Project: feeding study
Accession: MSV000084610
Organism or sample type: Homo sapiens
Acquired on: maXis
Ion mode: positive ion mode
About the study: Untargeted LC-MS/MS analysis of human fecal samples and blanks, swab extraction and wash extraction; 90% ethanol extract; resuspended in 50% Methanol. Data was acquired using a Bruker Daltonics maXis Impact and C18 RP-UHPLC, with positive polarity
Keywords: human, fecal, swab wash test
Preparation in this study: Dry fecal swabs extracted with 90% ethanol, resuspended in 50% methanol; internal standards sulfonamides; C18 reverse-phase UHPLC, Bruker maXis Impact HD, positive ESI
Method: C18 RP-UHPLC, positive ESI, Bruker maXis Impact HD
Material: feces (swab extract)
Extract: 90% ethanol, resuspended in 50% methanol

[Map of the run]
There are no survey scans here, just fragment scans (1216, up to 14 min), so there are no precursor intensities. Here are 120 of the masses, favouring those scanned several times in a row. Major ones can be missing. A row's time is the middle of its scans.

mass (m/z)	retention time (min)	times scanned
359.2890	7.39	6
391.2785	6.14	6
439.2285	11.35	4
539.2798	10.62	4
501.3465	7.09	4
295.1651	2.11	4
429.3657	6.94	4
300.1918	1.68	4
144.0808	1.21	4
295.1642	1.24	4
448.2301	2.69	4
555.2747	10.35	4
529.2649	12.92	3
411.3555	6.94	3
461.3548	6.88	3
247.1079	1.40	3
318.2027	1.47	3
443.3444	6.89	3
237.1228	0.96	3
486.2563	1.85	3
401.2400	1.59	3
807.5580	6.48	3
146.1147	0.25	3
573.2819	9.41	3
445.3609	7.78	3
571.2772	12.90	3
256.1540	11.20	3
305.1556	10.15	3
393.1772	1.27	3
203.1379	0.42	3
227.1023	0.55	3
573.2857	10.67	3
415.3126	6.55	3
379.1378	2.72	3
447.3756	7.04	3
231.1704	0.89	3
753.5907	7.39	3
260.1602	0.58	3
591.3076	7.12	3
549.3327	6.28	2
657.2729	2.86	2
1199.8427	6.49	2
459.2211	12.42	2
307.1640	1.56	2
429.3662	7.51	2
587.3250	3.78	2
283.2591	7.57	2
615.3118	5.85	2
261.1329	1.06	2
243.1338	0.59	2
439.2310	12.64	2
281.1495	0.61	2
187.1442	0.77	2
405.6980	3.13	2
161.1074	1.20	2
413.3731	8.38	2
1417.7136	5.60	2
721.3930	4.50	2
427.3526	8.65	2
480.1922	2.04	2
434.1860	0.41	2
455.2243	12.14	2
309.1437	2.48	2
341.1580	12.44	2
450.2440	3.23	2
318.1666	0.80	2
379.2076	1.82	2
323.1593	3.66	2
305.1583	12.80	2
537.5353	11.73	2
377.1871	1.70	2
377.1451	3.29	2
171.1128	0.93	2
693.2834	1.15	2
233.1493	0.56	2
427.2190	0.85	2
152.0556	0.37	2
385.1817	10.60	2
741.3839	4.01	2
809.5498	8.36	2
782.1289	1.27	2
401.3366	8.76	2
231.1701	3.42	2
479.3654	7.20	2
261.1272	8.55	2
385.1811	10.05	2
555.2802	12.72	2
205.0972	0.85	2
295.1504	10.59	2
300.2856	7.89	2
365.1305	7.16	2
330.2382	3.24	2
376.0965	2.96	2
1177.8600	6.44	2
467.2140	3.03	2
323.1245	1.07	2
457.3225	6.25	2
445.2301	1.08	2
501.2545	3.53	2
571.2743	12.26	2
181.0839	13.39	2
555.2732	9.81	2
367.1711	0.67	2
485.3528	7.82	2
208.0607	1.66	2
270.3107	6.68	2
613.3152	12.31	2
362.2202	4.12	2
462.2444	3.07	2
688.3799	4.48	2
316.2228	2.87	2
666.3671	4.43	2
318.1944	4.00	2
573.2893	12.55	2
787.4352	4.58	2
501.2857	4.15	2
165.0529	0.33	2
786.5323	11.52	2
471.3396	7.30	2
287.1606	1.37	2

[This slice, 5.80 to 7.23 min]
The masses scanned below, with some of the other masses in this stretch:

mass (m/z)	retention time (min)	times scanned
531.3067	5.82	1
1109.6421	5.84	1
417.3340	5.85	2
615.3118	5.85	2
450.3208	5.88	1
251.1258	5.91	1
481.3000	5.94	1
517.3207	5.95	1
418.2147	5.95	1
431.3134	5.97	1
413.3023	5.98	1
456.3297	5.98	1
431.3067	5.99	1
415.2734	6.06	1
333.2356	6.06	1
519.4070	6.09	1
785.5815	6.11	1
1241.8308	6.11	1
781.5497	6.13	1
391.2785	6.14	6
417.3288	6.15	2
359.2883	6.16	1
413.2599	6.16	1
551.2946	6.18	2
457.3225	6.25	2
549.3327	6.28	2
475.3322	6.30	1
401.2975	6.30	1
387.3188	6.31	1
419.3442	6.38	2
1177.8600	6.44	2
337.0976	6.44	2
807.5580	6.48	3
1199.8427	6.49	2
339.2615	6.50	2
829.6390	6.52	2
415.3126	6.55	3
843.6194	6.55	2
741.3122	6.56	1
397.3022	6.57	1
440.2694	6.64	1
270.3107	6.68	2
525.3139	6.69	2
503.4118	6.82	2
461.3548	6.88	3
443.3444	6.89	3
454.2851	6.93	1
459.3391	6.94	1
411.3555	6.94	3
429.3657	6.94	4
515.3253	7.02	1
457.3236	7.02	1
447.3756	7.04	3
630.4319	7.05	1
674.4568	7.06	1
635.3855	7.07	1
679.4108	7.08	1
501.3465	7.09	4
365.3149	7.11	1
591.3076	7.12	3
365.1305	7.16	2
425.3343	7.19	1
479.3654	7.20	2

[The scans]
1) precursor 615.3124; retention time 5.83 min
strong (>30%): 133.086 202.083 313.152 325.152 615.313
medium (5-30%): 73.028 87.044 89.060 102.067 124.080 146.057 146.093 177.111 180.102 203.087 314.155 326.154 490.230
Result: [M+Na]+ of C33H44N4O6; best candidate, uncertain: Urobilinogen, CCC1=C(C)C(Cc2[nH]c(Cc3[nH]c(CC4NC(=O)C(C)=C4CC)c(C)c3CCC(=O)O)c(CCC(=O)O)c2C)NC1=O. Estimated probability 0.53. Class: Tetrapyrroles and derivatives.
Candidates for C33H44N4O6 [M+Na]+, with the chance of each: Urobilinogen, CCC1=C(C)C(Cc2[nH]c(Cc3[nH]c(CC4NC(=O)C(C)=C4CC)c(C)c3CCC(=O)O)c(CCC(=O)O)c2C)NC1=O 0.53; CCC1=C(C)C(Cc2[nH]c(Cc3[nH]c(CC4NC(=O)C(CC)=C4C)c(C)c3CCC(=O)O)c(CCC(=O)O)c2C)NC1=O 0.10; not listed 0.37
Assigned peaks: 73.028: C3H5O2+; 87.044: C4H7O2+; 146.057: C7H9NNaO+; 180.102: C10H14NO2+; 615.313: C33H44N4NaO6+ (precursor)

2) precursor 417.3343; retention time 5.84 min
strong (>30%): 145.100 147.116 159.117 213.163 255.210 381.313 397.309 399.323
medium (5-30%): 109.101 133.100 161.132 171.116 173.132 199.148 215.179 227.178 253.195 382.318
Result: Likely 5beta-cholestane-3alpha,7alpha,12alpha,24,26-pentol, CC(CO)C(O)CCC(C)C1CCC2C3C(O)CC4CC(O)CCC4(C)C3CC(O)C12C or a close isomer (C27H48O5, [M+H-2H2O]+). Estimated probability 0.73. Class: Steroids and steroid derivatives.
Assigned peaks: 109.101: C8H13+; 133.100: C10H13+; 145.100: C11H13+; 147.116: C11H15+; 159.117: C12H15+; 161.132: C12H17+; 171.116: C13H15+; 173.132: C13H17+; 199.148: C15H19+; 213.163: C16H21+; 215.179: C16H23+; 227.178: C17H23+; 255.210: C19H27+; 381.313: C27H41O+ (loss of 2 H2O); 399.323: C27H43O2+ (loss of H2O)

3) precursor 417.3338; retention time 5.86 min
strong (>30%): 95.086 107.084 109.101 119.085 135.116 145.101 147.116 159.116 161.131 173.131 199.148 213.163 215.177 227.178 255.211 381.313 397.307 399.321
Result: The ion is C27H45O3+. Estimated probability 1.00. Class: Steroids and steroid derivatives.
Assigned peaks: 95.086: C7H11+; 107.084: C8H11+; 109.101: C8H13+; 119.085: C9H11+; 135.116: C10H15+; 145.101: C11H13+; 147.116: C11H15+; 159.116: C12H15+; 161.131: C12H17+; 173.131: C13H17+; 199.148: C15H19+; 213.163: C16H21+; 227.178: C17H23+; 255.211: C19H27+; 381.313: C27H41O+ (loss of 2 H2O)

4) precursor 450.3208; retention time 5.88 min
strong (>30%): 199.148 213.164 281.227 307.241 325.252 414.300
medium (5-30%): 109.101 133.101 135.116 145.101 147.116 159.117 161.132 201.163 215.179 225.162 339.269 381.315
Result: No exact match. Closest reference: a known compound, CC(CCC(=O)N(C)CC(=O)O)C1CCC2C3C(O)CC4CC(O)CCC4(C)C3CCC12C ([M+H]+ 464.3370), shifted by -14.0157 (-CH2). So [M+H]+ of C26H43NO5. Treat the relationship as a lead only.
Assigned peaks: 109.101: C8H13+; 133.101: C10H13+; 135.116: C10H15+; 145.101: C11H13+; 147.116: C11H15+; 159.117: C12H15+; 161.132: C12H17+; 199.148: C15H19+; 201.163: C15H21+; 213.164: C16H21+; 215.179: C16H23+; 225.162: C17H21+; 307.241: C23H31+; 325.252: C23H33O+; 339.269: C24H35O+; 414.300: C26H40NO3+ (loss of 2 H2O)

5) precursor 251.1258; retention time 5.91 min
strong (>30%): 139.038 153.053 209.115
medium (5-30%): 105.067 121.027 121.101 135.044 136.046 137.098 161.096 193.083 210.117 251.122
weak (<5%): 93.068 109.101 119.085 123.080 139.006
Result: The ion is C14H19O4+. May be an in-source fragment.

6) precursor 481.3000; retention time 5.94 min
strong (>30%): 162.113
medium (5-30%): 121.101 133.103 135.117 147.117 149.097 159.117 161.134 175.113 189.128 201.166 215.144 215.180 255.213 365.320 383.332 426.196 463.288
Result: Tentative composition C27H45O5S+. This spectrum alone may not be enough to confirm it. Some main peaks are unassigned, so the spectrum may be mixed.

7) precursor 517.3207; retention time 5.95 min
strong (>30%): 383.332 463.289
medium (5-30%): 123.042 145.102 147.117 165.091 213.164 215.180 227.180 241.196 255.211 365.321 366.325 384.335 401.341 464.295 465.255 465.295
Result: C27H49O7S+; most likely C27H48O7S as [M+H]+. No structure assigned. Estimated probability 0.86. Class: Steroids and steroid derivatives.
Candidates for C27H48O7S [M+H]+, with the chance of each: CC(CCCC(C)C1CCC2C3C(O)CC4CC(O)CCC4(C)C3CC(O)C12C)COS(=O)(=O)O (in silico) 0.13; not listed 0.87
Assigned peaks: 145.102: C11H13+; 147.117: C11H15+; 165.091: C10H13O2+; 213.164: C16H21+; 215.180: C16H23+; 227.180: C17H23+; 241.196: C18H25+; 255.211: C19H27+; 365.321: C24H45S+; 383.332: C24H47OS+; 401.341: C24H49O2S+; 463.289: C27H43O4S+ (loss of 3 H2O)

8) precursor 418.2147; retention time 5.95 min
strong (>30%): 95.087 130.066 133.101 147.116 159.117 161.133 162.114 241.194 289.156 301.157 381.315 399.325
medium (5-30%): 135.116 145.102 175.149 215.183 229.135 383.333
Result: C25H28N3O3+; most likely C25H27N3O3 as [M+H]+. No structure assigned. A better scan would help confirm this. Estimated probability 0.75.
Assigned peaks: 130.066: C9H8N+; 133.101: C10H13+; 135.116: C10H15+; 145.102: C11H13+; 147.116: C11H15+; 159.117: C12H15+; 161.133: C12H17+; 175.149: C13H19+; 229.135: C14H17N2O+; 289.156: C16H21N2O3+

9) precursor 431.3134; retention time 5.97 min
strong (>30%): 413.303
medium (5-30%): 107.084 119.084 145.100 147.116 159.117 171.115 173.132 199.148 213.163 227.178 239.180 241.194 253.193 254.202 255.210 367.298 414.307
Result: [M+H-2H2O]+ of C27H46O6; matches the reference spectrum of CC(CCCC(CO)C(=O)O)C1CCC2C3C(O)CC4CC(O)CCC4(C)C3CC(O)C12C.
Assigned peaks: 107.084: C8H11+; 145.100: C11H13+; 147.116: C11H15+; 159.117: C12H15+; 171.115: C13H15+; 173.132: C13H17+; 199.148: C15H19+; 213.163: C16H21+; 227.178: C17H23+; 239.180: C18H23+; 241.194: C18H25+; 253.193: C19H25+; 255.210: C19H27+; 413.303: C27H41O3+ (loss of H2O)

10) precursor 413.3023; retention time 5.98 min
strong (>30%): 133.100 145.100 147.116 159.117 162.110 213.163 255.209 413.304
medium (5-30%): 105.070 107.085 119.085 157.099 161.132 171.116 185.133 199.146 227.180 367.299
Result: C27H41O3+; most likely C27H44O5 as [M+H-2H2O]+. No structure assigned. Estimated probability 0.71. Class: Steroids and steroid derivatives.
Assigned peaks: 105.070: C8H9+; 107.085: C8H11+; 119.085: C9H11+; 133.100: C10H13+; 145.100: C11H13+; 147.116: C11H15+; 159.117: C12H15+; 161.132: C12H17+; 171.116: C13H15+; 185.133: C14H17+; 213.163: C16H21+; 227.180: C17H23+; 255.209: C19H27+; 367.299: C26H39O+ (loss of CH2O2); 413.304: C27H41O3+ (precursor)

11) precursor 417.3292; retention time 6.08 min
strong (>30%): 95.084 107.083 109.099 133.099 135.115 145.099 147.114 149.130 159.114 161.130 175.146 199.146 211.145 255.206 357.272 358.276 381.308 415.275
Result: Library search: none. Formula: undetermined. Neutral losses: 2 H2O to 381.308.

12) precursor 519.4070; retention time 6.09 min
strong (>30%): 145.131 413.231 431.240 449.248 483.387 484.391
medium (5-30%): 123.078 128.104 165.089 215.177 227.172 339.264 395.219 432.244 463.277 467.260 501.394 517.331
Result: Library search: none. Formula: undetermined. Neutral losses: H2O to 501.394, 2 H2O to 483.387.

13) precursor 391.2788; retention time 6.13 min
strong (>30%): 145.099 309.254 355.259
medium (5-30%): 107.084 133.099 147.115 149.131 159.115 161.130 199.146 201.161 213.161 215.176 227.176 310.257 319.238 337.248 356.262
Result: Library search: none. Formula: undetermined. Neutral losses: 2 H2O to 355.259, 3 H2O to 337.248.

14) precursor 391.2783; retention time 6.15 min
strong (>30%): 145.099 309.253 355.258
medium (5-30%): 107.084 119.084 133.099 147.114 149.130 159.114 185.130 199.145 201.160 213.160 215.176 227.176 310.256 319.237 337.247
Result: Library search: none. Formula: undetermined. Neutral losses: 2 H2O to 355.258, 3 H2O to 337.247.

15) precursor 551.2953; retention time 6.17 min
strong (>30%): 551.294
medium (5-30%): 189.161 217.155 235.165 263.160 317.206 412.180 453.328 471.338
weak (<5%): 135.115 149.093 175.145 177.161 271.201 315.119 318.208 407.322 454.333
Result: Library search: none. Formula: undetermined. Neutral losses: SO3 to 471.338.

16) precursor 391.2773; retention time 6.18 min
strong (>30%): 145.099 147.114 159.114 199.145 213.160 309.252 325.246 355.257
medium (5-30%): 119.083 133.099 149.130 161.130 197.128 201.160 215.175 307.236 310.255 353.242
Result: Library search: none. Formula: undetermined. Neutral losses: 2 H2O to 355.257.

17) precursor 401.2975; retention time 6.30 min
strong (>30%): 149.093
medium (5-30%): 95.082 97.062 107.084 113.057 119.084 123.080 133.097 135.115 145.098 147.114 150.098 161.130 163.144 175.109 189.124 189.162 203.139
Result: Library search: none. Formula: undetermined. Fragments with one fitting formula: 133.097 C5H13N2O2+.

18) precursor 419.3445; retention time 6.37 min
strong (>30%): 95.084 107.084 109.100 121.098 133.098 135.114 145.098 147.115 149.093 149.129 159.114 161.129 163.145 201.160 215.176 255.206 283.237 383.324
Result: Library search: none. Formula: undetermined. Neutral losses: 2 H2O to 383.324.

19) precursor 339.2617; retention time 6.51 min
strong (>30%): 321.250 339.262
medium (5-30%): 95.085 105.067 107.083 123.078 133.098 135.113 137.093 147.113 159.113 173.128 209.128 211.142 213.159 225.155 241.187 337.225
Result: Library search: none. Formula: undetermined. Neutral losses: H2O to 321.250. Fragments with one fitting formula: 95.085 C7H11+.

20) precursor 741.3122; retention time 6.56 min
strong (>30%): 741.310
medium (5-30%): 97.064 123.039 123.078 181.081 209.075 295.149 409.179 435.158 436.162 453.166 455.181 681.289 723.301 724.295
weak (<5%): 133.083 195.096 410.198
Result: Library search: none. Formula: undetermined. Neutral losses: H2O to 723.301, C2H4O2 to 681.289.

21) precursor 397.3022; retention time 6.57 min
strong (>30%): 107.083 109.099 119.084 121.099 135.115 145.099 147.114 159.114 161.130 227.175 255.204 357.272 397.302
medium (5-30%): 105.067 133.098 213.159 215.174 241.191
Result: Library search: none. Formula: undetermined.

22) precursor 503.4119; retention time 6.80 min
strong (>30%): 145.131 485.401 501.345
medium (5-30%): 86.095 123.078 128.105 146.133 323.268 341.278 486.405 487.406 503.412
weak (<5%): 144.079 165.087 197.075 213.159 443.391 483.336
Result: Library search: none. Formula: undetermined. Neutral losses: H2O to 485.401. Fragments with one fitting formula: 86.095 C5H12N+.

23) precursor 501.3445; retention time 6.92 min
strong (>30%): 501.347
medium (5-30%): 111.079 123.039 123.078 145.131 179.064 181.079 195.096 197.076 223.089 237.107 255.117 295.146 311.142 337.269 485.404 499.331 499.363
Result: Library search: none. Formula: undetermined.

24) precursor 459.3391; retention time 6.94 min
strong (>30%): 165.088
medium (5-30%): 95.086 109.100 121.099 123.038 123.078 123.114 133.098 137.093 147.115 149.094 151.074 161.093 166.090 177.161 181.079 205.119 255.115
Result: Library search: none. Formula: undetermined. Fragments with one fitting formula: 95.086 C7H11+.

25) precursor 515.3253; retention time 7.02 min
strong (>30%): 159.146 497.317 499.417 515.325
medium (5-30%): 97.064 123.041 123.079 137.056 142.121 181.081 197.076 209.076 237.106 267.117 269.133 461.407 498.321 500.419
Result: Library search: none. Formula: undetermined. Neutral losses: H2O to 497.317.

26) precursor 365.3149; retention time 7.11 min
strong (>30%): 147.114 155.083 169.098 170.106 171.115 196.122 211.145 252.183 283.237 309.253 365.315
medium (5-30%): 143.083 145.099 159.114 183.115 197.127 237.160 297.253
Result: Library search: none. Formula: undetermined. Neutral losses: C4H8 to 309.253, C5H8 to 297.253.

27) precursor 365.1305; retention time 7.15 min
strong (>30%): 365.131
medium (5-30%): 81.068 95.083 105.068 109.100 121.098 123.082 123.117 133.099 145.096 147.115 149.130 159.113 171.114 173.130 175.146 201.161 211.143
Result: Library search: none. Formula: undetermined. Fragments with one fitting formula: 145.096 C6H13N2O2+, 123.117 C9H15+.

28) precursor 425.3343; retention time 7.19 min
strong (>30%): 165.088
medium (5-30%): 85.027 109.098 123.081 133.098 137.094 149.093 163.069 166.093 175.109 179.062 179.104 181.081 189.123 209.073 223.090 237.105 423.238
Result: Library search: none. Formula: undetermined.

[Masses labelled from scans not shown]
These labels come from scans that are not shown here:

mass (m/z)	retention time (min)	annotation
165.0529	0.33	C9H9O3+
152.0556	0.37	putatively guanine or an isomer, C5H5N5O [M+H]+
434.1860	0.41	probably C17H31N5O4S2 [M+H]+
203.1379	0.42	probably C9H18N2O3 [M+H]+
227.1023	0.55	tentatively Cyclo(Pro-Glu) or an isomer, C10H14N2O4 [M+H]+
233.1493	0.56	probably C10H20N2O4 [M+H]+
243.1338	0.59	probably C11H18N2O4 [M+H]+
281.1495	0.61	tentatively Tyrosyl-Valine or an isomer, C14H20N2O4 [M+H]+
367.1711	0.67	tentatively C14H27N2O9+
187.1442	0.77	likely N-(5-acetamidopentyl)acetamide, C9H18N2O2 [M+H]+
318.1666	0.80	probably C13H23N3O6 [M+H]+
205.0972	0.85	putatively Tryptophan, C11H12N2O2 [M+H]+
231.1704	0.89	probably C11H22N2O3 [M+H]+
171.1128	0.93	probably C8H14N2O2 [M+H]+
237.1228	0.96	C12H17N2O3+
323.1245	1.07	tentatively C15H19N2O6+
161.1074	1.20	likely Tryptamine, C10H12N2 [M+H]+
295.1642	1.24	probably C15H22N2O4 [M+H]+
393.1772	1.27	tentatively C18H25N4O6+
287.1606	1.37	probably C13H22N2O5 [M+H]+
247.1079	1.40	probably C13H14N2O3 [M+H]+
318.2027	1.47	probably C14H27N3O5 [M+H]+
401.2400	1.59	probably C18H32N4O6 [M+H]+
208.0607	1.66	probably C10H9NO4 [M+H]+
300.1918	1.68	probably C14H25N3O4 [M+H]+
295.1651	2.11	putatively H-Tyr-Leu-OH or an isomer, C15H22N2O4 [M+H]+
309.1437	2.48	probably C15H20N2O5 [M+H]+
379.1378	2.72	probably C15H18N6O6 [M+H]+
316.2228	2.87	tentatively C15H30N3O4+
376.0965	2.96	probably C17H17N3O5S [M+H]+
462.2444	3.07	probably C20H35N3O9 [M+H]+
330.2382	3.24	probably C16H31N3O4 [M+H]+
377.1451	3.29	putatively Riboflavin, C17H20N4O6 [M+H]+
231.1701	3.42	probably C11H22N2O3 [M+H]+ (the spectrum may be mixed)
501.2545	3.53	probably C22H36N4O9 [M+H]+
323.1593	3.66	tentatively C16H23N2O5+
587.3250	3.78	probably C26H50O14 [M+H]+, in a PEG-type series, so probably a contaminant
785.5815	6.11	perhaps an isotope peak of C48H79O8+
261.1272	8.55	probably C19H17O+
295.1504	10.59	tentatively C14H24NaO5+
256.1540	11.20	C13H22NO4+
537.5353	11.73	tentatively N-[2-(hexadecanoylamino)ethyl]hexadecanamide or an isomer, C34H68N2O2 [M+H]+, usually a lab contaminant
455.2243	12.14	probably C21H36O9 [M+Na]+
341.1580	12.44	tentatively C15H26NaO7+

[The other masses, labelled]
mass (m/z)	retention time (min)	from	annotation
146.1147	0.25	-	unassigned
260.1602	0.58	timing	probably [M+NH4]+ of the molecule that gives 243.1338 (C11H18N2O4)
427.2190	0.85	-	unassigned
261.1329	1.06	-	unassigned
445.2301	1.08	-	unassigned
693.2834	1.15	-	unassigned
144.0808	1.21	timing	probably [M+H-NH3]+ of the molecule that gives 161.1074 (likely Tryptamine)
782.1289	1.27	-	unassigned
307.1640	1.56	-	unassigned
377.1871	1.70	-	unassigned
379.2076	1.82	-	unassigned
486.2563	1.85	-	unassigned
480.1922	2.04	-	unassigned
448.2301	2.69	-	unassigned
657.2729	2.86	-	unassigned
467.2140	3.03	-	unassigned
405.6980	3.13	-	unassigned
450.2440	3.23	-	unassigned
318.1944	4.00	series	probably a PEG-type polymer or detergent, one of a series with steps of C2H4O
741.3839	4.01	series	probably a PEG-type polymer or detergent, one of a series with steps of C2H4O
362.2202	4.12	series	probably a PEG-type polymer or detergent, one of a series with steps of C2H4O
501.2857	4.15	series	probably a PEG-type polymer or detergent, one of a series with steps of C2H4O
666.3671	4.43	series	probably a PEG-type polymer or detergent, one of a series with steps of C2H4O
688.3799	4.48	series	probably a PEG-type polymer or detergent, one of a series with steps of C2H4O
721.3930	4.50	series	probably a PEG-type polymer or detergent, one of a series with steps of C2H4O
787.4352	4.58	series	probably a PEG-type polymer or detergent, one of a series with steps of C2H4O
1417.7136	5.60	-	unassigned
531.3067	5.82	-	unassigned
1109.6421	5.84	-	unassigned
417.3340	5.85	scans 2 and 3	likely 5beta-cholestane-3alpha,7alpha,12alpha,24,26-pentol or an isomer, C27H48O5 [M+H-2H2O]+
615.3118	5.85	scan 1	tentatively Urobilinogen, C33H44N4O6 [M+Na]+
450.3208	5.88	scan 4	probably C26H43NO5 [M+H]+
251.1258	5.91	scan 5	probably C14H19O4+
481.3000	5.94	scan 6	tentatively C27H45O5S+ (the spectrum may be mixed)
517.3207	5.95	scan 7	probably C27H48O7S [M+H]+
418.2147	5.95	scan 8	probably C25H27N3O3 [M+H]+
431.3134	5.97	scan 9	putatively CC(CCCC(CO)C(=O)O)C1CCC2C3C(O)CC4CC(O)CCC4(C)C3CC(O)C12C, C27H46O6 [M+H-2H2O]+
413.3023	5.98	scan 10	probably C27H44O5 [M+H-2H2O]+
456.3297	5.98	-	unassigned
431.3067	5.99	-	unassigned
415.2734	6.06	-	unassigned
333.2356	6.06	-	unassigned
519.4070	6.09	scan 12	unassigned
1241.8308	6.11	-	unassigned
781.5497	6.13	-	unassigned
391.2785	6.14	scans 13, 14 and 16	unassigned
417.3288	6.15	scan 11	unassigned
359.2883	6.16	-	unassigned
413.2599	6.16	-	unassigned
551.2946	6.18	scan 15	unassigned
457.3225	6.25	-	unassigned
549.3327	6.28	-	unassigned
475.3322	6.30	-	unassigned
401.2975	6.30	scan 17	unassigned
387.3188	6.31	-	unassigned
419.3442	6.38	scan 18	unassigned
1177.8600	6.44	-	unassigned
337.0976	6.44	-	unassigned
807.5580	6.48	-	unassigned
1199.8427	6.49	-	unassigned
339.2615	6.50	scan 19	unassigned
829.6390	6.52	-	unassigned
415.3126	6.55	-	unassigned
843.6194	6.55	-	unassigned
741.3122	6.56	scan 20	unassigned
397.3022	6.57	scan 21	unassigned
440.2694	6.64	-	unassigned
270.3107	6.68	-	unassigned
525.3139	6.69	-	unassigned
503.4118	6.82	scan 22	unassigned
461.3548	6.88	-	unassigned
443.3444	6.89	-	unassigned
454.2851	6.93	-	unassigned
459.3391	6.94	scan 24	unassigned
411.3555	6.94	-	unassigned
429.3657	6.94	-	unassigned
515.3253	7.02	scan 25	unassigned
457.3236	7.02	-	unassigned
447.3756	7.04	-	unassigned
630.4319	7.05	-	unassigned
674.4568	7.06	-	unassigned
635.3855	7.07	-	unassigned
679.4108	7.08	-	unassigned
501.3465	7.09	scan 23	unassigned
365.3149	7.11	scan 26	unassigned
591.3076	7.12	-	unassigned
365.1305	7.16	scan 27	unassigned
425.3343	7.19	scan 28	unassigned
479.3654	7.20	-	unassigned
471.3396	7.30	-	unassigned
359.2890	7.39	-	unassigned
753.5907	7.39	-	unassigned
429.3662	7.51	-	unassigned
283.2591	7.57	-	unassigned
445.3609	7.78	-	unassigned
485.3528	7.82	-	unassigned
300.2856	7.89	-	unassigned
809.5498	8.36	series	probably a PEG-type polymer or detergent, one of a series with steps of C2H4O
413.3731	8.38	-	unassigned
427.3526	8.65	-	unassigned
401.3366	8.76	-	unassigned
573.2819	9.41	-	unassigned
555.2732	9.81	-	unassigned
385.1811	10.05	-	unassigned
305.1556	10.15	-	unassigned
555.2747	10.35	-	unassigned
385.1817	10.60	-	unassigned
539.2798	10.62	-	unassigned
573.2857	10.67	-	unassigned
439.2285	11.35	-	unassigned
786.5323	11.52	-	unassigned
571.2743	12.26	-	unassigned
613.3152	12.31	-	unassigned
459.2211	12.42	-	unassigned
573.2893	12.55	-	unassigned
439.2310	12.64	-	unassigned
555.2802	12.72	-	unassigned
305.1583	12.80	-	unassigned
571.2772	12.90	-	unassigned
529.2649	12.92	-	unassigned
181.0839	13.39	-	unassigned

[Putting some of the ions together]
- At 0.59 min, 2 masses probably come from one molecule, C11H18N2O4: 243.1338 [M+H]+ and 260.1602 [M+NH4]+.
- At 1.20 min, 2 masses probably come from one molecule, likely Tryptamine (C10H12N2): 161.1074 [M+H]+ and 144.0808 [M+H-NH3]+.